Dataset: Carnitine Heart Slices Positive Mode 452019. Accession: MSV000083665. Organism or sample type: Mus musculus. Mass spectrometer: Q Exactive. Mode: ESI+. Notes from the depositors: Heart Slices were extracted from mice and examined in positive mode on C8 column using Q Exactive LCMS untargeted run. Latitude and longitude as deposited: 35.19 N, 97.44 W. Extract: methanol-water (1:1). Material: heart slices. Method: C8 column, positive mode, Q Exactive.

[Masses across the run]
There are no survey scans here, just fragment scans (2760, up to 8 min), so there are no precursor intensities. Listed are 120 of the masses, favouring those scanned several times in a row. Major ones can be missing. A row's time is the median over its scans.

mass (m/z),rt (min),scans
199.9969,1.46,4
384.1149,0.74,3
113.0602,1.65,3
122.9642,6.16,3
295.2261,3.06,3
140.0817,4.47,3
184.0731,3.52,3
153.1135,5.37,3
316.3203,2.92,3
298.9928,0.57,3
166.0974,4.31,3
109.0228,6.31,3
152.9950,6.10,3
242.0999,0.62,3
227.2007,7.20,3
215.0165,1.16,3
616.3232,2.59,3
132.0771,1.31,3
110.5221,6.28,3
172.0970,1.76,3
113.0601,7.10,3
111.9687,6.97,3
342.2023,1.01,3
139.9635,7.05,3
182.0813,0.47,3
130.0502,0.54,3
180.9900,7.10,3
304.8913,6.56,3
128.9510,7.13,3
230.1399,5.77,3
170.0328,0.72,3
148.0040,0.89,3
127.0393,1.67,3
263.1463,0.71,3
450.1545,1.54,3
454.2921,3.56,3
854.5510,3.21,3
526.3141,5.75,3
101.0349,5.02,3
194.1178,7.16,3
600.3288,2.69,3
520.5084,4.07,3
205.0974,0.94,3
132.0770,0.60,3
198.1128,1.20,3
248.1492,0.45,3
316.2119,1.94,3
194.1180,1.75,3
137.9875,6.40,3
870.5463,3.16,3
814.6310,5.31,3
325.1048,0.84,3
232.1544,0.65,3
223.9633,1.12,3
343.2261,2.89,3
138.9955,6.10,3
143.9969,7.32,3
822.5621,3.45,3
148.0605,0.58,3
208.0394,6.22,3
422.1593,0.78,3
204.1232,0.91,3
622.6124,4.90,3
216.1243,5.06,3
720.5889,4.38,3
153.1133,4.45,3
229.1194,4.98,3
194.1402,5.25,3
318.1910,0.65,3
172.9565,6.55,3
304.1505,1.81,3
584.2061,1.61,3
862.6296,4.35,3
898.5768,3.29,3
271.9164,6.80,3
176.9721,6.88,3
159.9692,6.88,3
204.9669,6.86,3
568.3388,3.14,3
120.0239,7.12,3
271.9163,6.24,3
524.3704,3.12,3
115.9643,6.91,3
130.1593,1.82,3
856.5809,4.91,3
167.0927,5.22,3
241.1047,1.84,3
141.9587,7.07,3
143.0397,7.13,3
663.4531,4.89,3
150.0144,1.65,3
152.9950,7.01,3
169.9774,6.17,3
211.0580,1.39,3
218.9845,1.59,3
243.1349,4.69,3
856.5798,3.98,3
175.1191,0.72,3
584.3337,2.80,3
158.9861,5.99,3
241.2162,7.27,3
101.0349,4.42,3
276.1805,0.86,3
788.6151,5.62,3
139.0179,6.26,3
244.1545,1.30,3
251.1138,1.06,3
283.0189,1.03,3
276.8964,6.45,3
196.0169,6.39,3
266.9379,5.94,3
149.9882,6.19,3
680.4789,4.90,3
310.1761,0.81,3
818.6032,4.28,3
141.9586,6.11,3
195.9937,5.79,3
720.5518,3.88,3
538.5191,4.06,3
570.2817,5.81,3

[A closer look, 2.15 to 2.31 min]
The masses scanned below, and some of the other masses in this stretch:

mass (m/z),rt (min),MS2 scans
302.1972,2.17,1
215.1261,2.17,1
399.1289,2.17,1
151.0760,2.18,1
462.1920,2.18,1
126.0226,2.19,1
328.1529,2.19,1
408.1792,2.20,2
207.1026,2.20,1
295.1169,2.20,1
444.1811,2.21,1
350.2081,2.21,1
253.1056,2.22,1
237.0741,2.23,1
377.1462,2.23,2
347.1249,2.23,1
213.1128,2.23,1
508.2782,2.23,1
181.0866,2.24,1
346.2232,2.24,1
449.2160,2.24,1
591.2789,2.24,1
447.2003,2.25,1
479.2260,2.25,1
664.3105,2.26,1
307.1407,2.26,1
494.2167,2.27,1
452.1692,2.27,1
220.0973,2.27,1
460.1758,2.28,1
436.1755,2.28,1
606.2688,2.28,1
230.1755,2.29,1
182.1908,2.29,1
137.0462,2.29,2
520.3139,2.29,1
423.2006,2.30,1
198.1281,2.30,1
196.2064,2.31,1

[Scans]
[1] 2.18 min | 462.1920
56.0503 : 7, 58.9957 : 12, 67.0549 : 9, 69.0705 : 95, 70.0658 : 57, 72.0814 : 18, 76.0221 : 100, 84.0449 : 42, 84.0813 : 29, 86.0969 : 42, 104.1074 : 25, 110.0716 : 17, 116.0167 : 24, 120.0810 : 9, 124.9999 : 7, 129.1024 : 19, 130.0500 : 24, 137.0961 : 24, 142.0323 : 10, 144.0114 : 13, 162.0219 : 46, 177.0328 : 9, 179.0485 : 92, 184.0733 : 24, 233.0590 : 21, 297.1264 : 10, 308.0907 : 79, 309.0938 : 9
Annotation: Ion formula probably C19H32N3O8S+. Another ion of the same compound would help confirm this.
Peaks:
  m/z 56.0503 C3H6N+
  m/z 58.9957 C2H3S+
  m/z 67.0549 C5H7+
  m/z 69.0705 C5H9+
  m/z 70.0658 C4H8N+
  m/z 72.0814 C4H10N+
  m/z 76.0221 C2H6NS+
  m/z 84.0449 C4H6NO+
  m/z 84.0813 C5H10N+
  m/z 86.0969 C5H12N+
  m/z 104.1074 C5H14NO+
  m/z 110.0716 C5H8N3+
  m/z 116.0167 C4H6NOS+
  m/z 120.0810 C8H10N+
  m/z 129.1024 C6H13N2O+
  m/z 130.0500 C5H8NO3+
  m/z 137.0961 C9H13O+
  m/z 142.0323 C6H8NOS+
  m/z 144.0114 C5H6NO2S+
  m/z 162.0219 C5H8NO3S+
  m/z 177.0328 C5H9N2O3S+
  m/z 179.0485 C5H11N2O3S+
  m/z 297.1264 C14H21N2O3S+
  m/z 308.0907 C10H18N3O6S+

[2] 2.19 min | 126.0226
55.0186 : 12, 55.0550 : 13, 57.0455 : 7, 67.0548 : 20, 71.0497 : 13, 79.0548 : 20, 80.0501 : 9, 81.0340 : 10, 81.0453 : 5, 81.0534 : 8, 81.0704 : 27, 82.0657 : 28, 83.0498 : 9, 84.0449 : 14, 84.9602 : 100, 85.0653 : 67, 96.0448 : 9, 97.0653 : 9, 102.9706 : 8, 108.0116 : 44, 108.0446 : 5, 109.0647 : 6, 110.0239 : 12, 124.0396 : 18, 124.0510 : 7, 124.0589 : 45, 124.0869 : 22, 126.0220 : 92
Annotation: Ion formula C2H8NO3S+; adduct and structure open. Some main peaks are unassigned, so the spectrum may be mixed.

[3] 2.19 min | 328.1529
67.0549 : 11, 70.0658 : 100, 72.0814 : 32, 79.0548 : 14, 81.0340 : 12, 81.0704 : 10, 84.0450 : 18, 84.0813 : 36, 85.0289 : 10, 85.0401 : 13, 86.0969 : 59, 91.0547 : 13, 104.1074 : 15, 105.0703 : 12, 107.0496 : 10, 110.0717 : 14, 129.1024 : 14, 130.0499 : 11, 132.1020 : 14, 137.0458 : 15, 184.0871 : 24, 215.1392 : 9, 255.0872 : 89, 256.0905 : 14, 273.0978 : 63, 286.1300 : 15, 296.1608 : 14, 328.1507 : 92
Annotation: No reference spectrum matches. No confident formula. Fragments with one fitting formula: 130.0499 C5H8NO3+, 110.0717 C5H8N3+, 107.0496 C7H7O+, 105.0703 C8H9+, 104.1074 C5H14NO+, 91.0547 C7H7+, 86.0969 C5H12N+, 85.0401 C3H5N2O+, 85.0289 C4H5O2+, 84.0813 C5H10N+, 84.0450 C4H6NO+, 81.0704 C6H9+, 81.0340 C5H5O+, 79.0548 C6H7+, 72.0814 C4H10N+, 70.0658 C4H8N+, 67.0549 C5H7+.

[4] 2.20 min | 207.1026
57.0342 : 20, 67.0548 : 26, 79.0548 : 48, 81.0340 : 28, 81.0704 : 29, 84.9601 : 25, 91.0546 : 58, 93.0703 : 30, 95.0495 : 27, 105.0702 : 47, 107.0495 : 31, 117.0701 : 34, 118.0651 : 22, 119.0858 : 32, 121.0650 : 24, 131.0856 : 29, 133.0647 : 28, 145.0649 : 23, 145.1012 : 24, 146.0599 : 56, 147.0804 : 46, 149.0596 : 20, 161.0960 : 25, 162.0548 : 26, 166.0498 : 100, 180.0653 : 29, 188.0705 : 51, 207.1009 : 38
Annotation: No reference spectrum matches. No confident formula. Fragments with one fitting formula: 145.1012 C11H13+, 131.0856 C10H11+, 119.0858 C9H11+, 117.0701 C9H9+, 107.0495 C7H7O+, 105.0702 C8H9+, 95.0495 C6H7O+, 93.0703 C7H9+, 91.0546 C7H7+, 81.0704 C6H9+, 81.0340 C5H5O+, 79.0548 C6H7+, 67.0548 C5H7+, 57.0342 C3H5O+.

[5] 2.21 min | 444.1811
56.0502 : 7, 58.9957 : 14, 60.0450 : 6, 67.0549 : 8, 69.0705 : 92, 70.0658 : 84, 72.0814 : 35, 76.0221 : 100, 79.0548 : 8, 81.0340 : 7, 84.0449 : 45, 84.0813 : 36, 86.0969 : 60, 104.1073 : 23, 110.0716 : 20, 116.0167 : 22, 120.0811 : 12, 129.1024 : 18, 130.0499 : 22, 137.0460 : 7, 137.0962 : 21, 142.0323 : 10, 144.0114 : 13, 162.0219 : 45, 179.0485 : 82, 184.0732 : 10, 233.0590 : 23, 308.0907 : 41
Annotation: Ion C19H30N3O7S+, likely [M+H]+ of C19H29N3O7S; structure open.
Candidates for C19H29N3O7S [M+H]+, with the chance of each:
  CCCCC=CC=CC(=O)NC(CCC(=O)NC(CS)C(=O)NCC(=O)O)C(=O)O (in silico) 0.20
  something else 0.80
Peaks:
  m/z 56.0502 C3H6N+
  m/z 58.9957 C2H3S+
  m/z 60.0450 C2H6NO+
  m/z 67.0549 C5H7+
  m/z 69.0705 C5H9+
  m/z 70.0658 C4H8N+
  m/z 72.0814 C4H10N+
  m/z 76.0221 C2H6NS+
  m/z 79.0548 C6H7+
  m/z 81.0340 C5H5O+
  m/z 84.0449 C4H6NO+
  m/z 84.0813 C5H10N+
  m/z 86.0969 C5H12N+
  m/z 104.1073 C5H14NO+
  m/z 110.0716 C5H8N3+
  m/z 116.0167 C4H6NOS+
  m/z 120.0811 C8H10N+
  m/z 129.1024 C6H13N2O+
  m/z 130.0499 C5H8NO3+
  m/z 137.0962 C9H13O+
  m/z 142.0323 C6H8NOS+
  m/z 144.0114 C5H6NO2S+
  m/z 162.0219 C5H8NO3S+
  m/z 179.0485 C5H11N2O3S+
  m/z 308.0907 C10H18N3O6S+

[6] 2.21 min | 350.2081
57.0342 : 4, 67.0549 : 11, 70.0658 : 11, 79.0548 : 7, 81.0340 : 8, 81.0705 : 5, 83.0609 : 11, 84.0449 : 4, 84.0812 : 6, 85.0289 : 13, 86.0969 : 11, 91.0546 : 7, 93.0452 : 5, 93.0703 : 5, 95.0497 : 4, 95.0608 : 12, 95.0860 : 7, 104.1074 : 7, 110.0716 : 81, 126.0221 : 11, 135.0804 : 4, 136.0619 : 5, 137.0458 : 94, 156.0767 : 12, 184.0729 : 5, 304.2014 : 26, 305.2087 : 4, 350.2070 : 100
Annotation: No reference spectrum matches. No confident formula. Fragments with one fitting formula: 156.0767 C6H10N3O2+, 110.0716 C5H8N3+, 104.1074 C5H14NO+, 95.0860 C7H11+, 95.0608 C5H7N2+, 93.0703 C7H9+, 93.0452 C5H5N2+, 91.0546 C7H7+, 86.0969 C5H12N+, 85.0289 C4H5O2+, 84.0812 C5H10N+, 83.0609 C4H7N2+, 81.0705 C6H9+, 81.0340 C5H5O+, 79.0548 C6H7+, 70.0658 C4H8N+, 67.0549 C5H7+.

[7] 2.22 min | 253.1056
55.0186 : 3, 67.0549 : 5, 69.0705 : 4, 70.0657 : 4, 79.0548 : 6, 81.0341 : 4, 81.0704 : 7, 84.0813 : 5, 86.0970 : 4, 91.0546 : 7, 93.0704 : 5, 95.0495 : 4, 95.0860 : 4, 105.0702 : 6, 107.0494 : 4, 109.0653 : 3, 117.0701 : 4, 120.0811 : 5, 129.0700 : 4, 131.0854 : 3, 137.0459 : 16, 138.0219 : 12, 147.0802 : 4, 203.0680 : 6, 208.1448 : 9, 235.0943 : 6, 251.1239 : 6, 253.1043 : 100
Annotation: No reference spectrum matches. No confident formula. Neutral losses: C6H10O4 to 107.0494. Fragments with one fitting formula: 131.0854 C10H11+, 129.0700 C10H9+, 120.0811 C8H10N+, 117.0701 C9H9+, 109.0653 C7H9O+, 107.0494 C7H7O+, 105.0702 C8H9+, 95.0860 C7H11+, 95.0495 C6H7O+, 93.0704 C7H9+, 91.0546 C7H7+, 86.0970 C5H12N+, 84.0813 C5H10N+, 81.0704 C6H9+, 81.0341 C5H5O+, 79.0548 C6H7+, 70.0657 C4H8N+, 69.0705 C5H9+, 67.0549 C5H7+, 55.0186 C3H3O+.

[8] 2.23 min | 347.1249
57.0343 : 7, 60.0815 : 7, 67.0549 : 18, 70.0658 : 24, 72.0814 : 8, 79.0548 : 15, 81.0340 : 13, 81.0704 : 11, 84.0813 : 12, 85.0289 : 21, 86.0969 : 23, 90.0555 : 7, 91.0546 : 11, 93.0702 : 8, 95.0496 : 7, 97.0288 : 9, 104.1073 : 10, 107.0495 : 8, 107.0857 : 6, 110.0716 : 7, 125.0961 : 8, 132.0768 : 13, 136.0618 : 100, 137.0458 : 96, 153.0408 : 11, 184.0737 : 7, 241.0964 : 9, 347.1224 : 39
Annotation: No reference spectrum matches. Formula candidates: C18H15N6O2+ 0.37. Fragments with one fitting formula: 110.0716 C5H8N3+, 107.0857 C8H11+, 107.0495 C7H7O+, 104.1073 C5H14NO+, 97.0288 C5H5O2+, 95.0496 C6H7O+, 93.0702 C7H9+, 91.0546 C7H7+, 90.0555 C3H8NO2+, 86.0969 C5H12N+, 85.0289 C4H5O2+, 84.0813 C5H10N+, 81.0704 C6H9+, 81.0340 C5H5O+, 79.0548 C6H7+, 72.0814 C4H10N+, 70.0658 C4H8N+, 67.0549 C5H7+, 60.0815 C3H10N+, 57.0343 C3H5O+.

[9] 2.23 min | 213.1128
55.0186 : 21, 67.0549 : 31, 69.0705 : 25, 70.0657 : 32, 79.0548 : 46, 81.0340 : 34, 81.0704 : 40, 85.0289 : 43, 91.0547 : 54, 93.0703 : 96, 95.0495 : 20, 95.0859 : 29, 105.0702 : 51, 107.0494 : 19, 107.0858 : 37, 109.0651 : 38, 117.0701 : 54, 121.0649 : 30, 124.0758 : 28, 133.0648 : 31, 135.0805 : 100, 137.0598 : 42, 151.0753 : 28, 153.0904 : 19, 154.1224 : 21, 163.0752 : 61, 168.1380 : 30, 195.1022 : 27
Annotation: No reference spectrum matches. No confident formula. Neutral losses: H2O to 195.1022, C5H8O4 to 81.0704, C6H10O4 to 67.0549. Fragments with one fitting formula: 109.0651 C7H9O+, 107.0858 C8H11+, 107.0494 C7H7O+, 105.0702 C8H9+, 95.0859 C7H11+, 95.0495 C6H7O+, 93.0703 C7H9+, 91.0547 C7H7+, 85.0289 C4H5O2+, 81.0704 C6H9+, 81.0340 C5H5O+, 79.0548 C6H7+, 70.0657 C4H8N+, 69.0705 C5H9+, 67.0549 C5H7+, 55.0186 C3H3O+.

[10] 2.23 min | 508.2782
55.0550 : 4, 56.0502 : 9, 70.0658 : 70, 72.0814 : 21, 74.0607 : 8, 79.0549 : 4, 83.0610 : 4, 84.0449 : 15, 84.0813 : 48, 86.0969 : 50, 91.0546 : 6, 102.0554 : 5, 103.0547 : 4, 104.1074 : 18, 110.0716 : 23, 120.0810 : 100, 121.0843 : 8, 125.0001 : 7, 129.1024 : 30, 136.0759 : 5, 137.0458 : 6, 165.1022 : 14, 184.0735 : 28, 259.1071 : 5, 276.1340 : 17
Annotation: Ion formula probably C24H38N5O7+. This scan alone may not settle the call.
Peaks:
  m/z 55.0550 C4H7+
  m/z 56.0502 C3H6N+
  m/z 70.0658 C4H8N+
  m/z 72.0814 C4H10N+
  m/z 74.0607 C3H8NO+
  m/z 79.0549 C6H7+
  m/z 83.0610 C4H7N2+
  m/z 84.0449 C4H6NO+
  m/z 84.0813 C5H10N+
  m/z 86.0969 C5H12N+
  m/z 91.0546 C7H7+
  m/z 102.0554 C4H8NO2+
  m/z 103.0547 C8H7+
  m/z 104.1074 C5H14NO+
  m/z 110.0716 C5H8N3+
  m/z 120.0810 C8H10N+
  m/z 129.1024 C6H13N2O+
  m/z 136.0759 C8H10NO+
  m/z 165.1022 C9H13N2O+
  m/z 276.1340 C14H18N3O3+

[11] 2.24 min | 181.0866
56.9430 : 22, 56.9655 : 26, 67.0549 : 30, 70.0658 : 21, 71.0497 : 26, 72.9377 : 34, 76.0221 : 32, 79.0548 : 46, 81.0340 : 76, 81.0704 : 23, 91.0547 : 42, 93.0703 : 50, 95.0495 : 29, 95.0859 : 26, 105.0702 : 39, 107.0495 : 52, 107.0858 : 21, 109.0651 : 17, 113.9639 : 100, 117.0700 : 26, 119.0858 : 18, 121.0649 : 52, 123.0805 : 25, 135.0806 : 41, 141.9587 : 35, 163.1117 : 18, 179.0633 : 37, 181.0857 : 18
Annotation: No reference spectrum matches. No confident formula. Neutral losses: CH2O2 to 135.0806, C2H4O2 to 121.0649, CH2O2 + H2O to 117.0700, C3H2O3 to 95.0859. Fragments with one fitting formula: 119.0858 C9H11+, 117.0700 C9H9+, 109.0651 C7H9O+, 107.0858 C8H11+, 107.0495 C7H7O+, 105.0702 C8H9+, 95.0859 C7H11+, 95.0495 C6H7O+, 93.0703 C7H9+, 91.0547 C7H7+, 81.0704 C6H9+, 81.0340 C5H5O+, 79.0548 C6H7+, 71.0497 C4H7O+, 70.0658 C4H8N+, 67.0549 C5H7+.

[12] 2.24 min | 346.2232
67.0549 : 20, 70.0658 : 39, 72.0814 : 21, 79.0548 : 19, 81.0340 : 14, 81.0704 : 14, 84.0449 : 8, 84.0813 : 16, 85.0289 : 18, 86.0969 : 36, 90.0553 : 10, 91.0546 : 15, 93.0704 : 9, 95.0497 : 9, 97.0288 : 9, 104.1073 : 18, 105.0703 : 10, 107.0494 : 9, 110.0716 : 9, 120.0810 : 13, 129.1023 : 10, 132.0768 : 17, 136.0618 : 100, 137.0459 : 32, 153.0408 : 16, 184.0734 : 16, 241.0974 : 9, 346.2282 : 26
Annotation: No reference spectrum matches. Formula candidates: C18H28N5O2+ 0.33. Fragments with one fitting formula: 120.0810 C8H10N+, 110.0716 C5H8N3+, 107.0494 C7H7O+, 105.0703 C8H9+, 104.1073 C5H14NO+, 97.0288 C5H5O2+, 95.0497 C6H7O+, 93.0704 C7H9+, 91.0546 C7H7+, 90.0553 C3H8NO2+, 86.0969 C5H12N+, 85.0289 C4H5O2+, 84.0813 C5H10N+, 84.0449 C4H6NO+, 81.0704 C6H9+, 81.0340 C5H5O+, 79.0548 C6H7+, 72.0814 C4H10N+, 70.0658 C4H8N+, 67.0549 C5H7+.

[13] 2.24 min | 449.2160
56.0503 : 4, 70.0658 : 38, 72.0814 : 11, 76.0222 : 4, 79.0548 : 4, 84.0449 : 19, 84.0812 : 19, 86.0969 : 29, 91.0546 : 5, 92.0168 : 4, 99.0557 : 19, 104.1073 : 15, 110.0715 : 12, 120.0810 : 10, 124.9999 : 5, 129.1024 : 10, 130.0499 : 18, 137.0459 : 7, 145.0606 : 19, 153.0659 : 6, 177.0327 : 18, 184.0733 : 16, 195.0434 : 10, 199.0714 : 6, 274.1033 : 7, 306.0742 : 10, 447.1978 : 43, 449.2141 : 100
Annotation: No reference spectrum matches. No confident formula. Fragments with one fitting formula: 145.0606 C5H9N2O3+, 130.0499 C5H8NO3+, 120.0810 C8H10N+, 110.0715 C5H8N3+, 104.1073 C5H14NO+, 99.0557 C4H7N2O+, 91.0546 C7H7+, 86.0969 C5H12N+, 84.0812 C5H10N+, 84.0449 C4H6NO+, 79.0548 C6H7+, 72.0814 C4H10N+, 70.0658 C4H8N+, 56.0503 C3H6N+.

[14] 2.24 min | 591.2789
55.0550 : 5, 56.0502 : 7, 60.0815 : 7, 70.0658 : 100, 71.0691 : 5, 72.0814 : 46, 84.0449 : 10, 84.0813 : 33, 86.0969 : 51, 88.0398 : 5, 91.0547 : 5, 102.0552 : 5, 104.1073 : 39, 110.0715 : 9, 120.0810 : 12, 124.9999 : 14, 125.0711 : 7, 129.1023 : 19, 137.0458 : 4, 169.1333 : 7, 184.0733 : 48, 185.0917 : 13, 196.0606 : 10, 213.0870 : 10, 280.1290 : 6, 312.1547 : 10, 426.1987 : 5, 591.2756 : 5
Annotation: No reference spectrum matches. No confident formula. Fragments with one fitting formula: 120.0810 C8H10N+, 110.0715 C5H8N3+, 104.1073 C5H14NO+, 91.0547 C7H7+, 88.0398 C3H6NO2+, 86.0969 C5H12N+, 84.0813 C5H10N+, 84.0449 C4H6NO+, 72.0814 C4H10N+, 70.0658 C4H8N+, 60.0815 C3H10N+, 56.0502 C3H6N+, 55.0550 C4H7+.

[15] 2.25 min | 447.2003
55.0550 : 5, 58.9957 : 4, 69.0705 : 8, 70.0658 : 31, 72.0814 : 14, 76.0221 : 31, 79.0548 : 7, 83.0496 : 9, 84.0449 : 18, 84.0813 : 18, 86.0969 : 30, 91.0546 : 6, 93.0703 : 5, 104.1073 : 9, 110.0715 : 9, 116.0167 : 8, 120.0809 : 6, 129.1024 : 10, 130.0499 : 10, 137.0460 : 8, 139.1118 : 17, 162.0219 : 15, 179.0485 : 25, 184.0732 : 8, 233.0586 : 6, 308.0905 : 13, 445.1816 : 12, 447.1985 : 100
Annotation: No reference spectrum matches. No confident formula. Fragments with one fitting formula: 130.0499 C5H8NO3+, 120.0809 C8H10N+, 110.0715 C5H8N3+, 104.1073 C5H14NO+, 93.0703 C7H9+, 91.0546 C7H7+, 86.0969 C5H12N+, 84.0813 C5H10N+, 84.0449 C4H6NO+, 83.0496 C5H7O+, 79.0548 C6H7+, 72.0814 C4H10N+, 70.0658 C4H8N+, 69.0705 C5H9+, 55.0550 C4H7+.

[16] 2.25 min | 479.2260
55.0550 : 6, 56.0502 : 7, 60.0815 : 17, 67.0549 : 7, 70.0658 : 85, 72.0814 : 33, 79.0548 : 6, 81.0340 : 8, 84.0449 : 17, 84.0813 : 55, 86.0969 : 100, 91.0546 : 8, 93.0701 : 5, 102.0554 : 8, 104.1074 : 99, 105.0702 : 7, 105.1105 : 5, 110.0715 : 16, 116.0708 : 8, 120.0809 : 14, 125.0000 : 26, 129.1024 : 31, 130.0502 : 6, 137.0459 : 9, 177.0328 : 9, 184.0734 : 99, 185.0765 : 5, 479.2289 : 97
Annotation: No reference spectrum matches. No confident formula. Fragments with one fitting formula: 130.0502 C5H8NO3+, 120.0809 C8H10N+, 116.0708 C5H10NO2+, 110.0715 C5H8N3+, 105.0702 C8H9+, 104.1074 C5H14NO+, 102.0554 C4H8NO2+, 93.0701 C7H9+, 91.0546 C7H7+, 86.0969 C5H12N+, 84.0813 C5H10N+, 84.0449 C4H6NO+, 81.0340 C5H5O+, 79.0548 C6H7+, 72.0814 C4H10N+, 70.0658 C4H8N+, 67.0549 C5H7+, 60.0815 C3H10N+, 56.0502 C3H6N+, 55.0550 C4H7+.

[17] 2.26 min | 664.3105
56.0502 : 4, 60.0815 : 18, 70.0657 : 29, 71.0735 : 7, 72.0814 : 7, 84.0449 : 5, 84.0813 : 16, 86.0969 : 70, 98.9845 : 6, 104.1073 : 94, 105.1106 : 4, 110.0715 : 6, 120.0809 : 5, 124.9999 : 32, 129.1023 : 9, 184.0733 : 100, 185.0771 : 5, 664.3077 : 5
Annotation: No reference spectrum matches. No confident formula. Fragments with one fitting formula: 110.0715 C5H8N3+, 104.1073 C5H14NO+, 86.0969 C5H12N+, 84.0813 C5H10N+, 84.0449 C4H6NO+, 72.0814 C4H10N+, 70.0657 C4H8N+, 60.0815 C3H10N+.

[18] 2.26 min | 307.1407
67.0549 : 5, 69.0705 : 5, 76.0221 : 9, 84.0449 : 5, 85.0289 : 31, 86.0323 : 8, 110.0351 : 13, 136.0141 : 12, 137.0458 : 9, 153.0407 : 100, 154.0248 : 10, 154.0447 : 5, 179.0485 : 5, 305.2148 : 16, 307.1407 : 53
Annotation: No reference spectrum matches. No confident formula. Fragments with one fitting formula: 110.0351 C4H4N3O+, 85.0289 C4H5O2+, 84.0449 C4H6NO+, 69.0705 C5H9+, 67.0549 C5H7+.

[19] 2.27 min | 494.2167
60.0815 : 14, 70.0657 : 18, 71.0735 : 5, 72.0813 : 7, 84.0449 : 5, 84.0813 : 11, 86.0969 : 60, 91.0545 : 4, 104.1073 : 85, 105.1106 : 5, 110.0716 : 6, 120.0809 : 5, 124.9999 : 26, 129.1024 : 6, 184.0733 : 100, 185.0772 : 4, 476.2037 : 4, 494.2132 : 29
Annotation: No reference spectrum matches. No confident formula. Fragments with one fitting formula: 110.0716 C5H8N3+, 104.1073 C5H14NO+, 86.0969 C5H12N+, 84.0813 C5H10N+, 72.0813 C4H10N+, 70.0657 C4H8N+, 60.0815 C3H10N+.

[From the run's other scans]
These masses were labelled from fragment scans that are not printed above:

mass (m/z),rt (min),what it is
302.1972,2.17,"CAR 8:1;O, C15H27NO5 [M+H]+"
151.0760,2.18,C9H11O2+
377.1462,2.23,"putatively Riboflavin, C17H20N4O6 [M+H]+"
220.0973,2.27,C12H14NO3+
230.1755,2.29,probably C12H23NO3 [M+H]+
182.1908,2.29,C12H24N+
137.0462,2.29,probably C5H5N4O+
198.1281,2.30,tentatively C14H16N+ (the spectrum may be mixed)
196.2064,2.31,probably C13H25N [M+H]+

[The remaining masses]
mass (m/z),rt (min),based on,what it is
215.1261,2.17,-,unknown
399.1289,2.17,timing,probably [M+Na]+ of the molecule that gives 377.1462 (putatively Riboflavin)
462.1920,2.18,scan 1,tentatively C19H32N3O8S+
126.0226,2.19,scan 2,probably C2H8NO3S+ (the spectrum may be mixed)
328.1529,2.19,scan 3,unknown
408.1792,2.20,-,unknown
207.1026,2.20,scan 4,unknown
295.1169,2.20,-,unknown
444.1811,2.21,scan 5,probably C19H29N3O7S [M+H]+
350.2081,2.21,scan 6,unknown
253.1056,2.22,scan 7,unknown
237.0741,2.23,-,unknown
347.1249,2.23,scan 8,unknown
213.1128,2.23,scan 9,unknown
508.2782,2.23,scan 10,tentatively C24H38N5O7+
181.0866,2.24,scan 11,unknown
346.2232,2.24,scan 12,unknown
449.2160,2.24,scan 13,unknown
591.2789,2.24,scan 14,unknown
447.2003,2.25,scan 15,unknown
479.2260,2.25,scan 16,unknown
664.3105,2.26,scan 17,unknown
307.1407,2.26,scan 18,unknown
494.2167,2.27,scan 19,unknown
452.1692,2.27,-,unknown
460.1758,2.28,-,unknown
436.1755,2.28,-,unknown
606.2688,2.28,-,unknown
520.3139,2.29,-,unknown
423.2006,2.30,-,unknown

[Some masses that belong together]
- At 2.23 min, 2 masses probably come from one molecule, putatively Riboflavin (C17H20N4O6): 377.1462 [M+H]+ and 399.1289 [M+Na]+.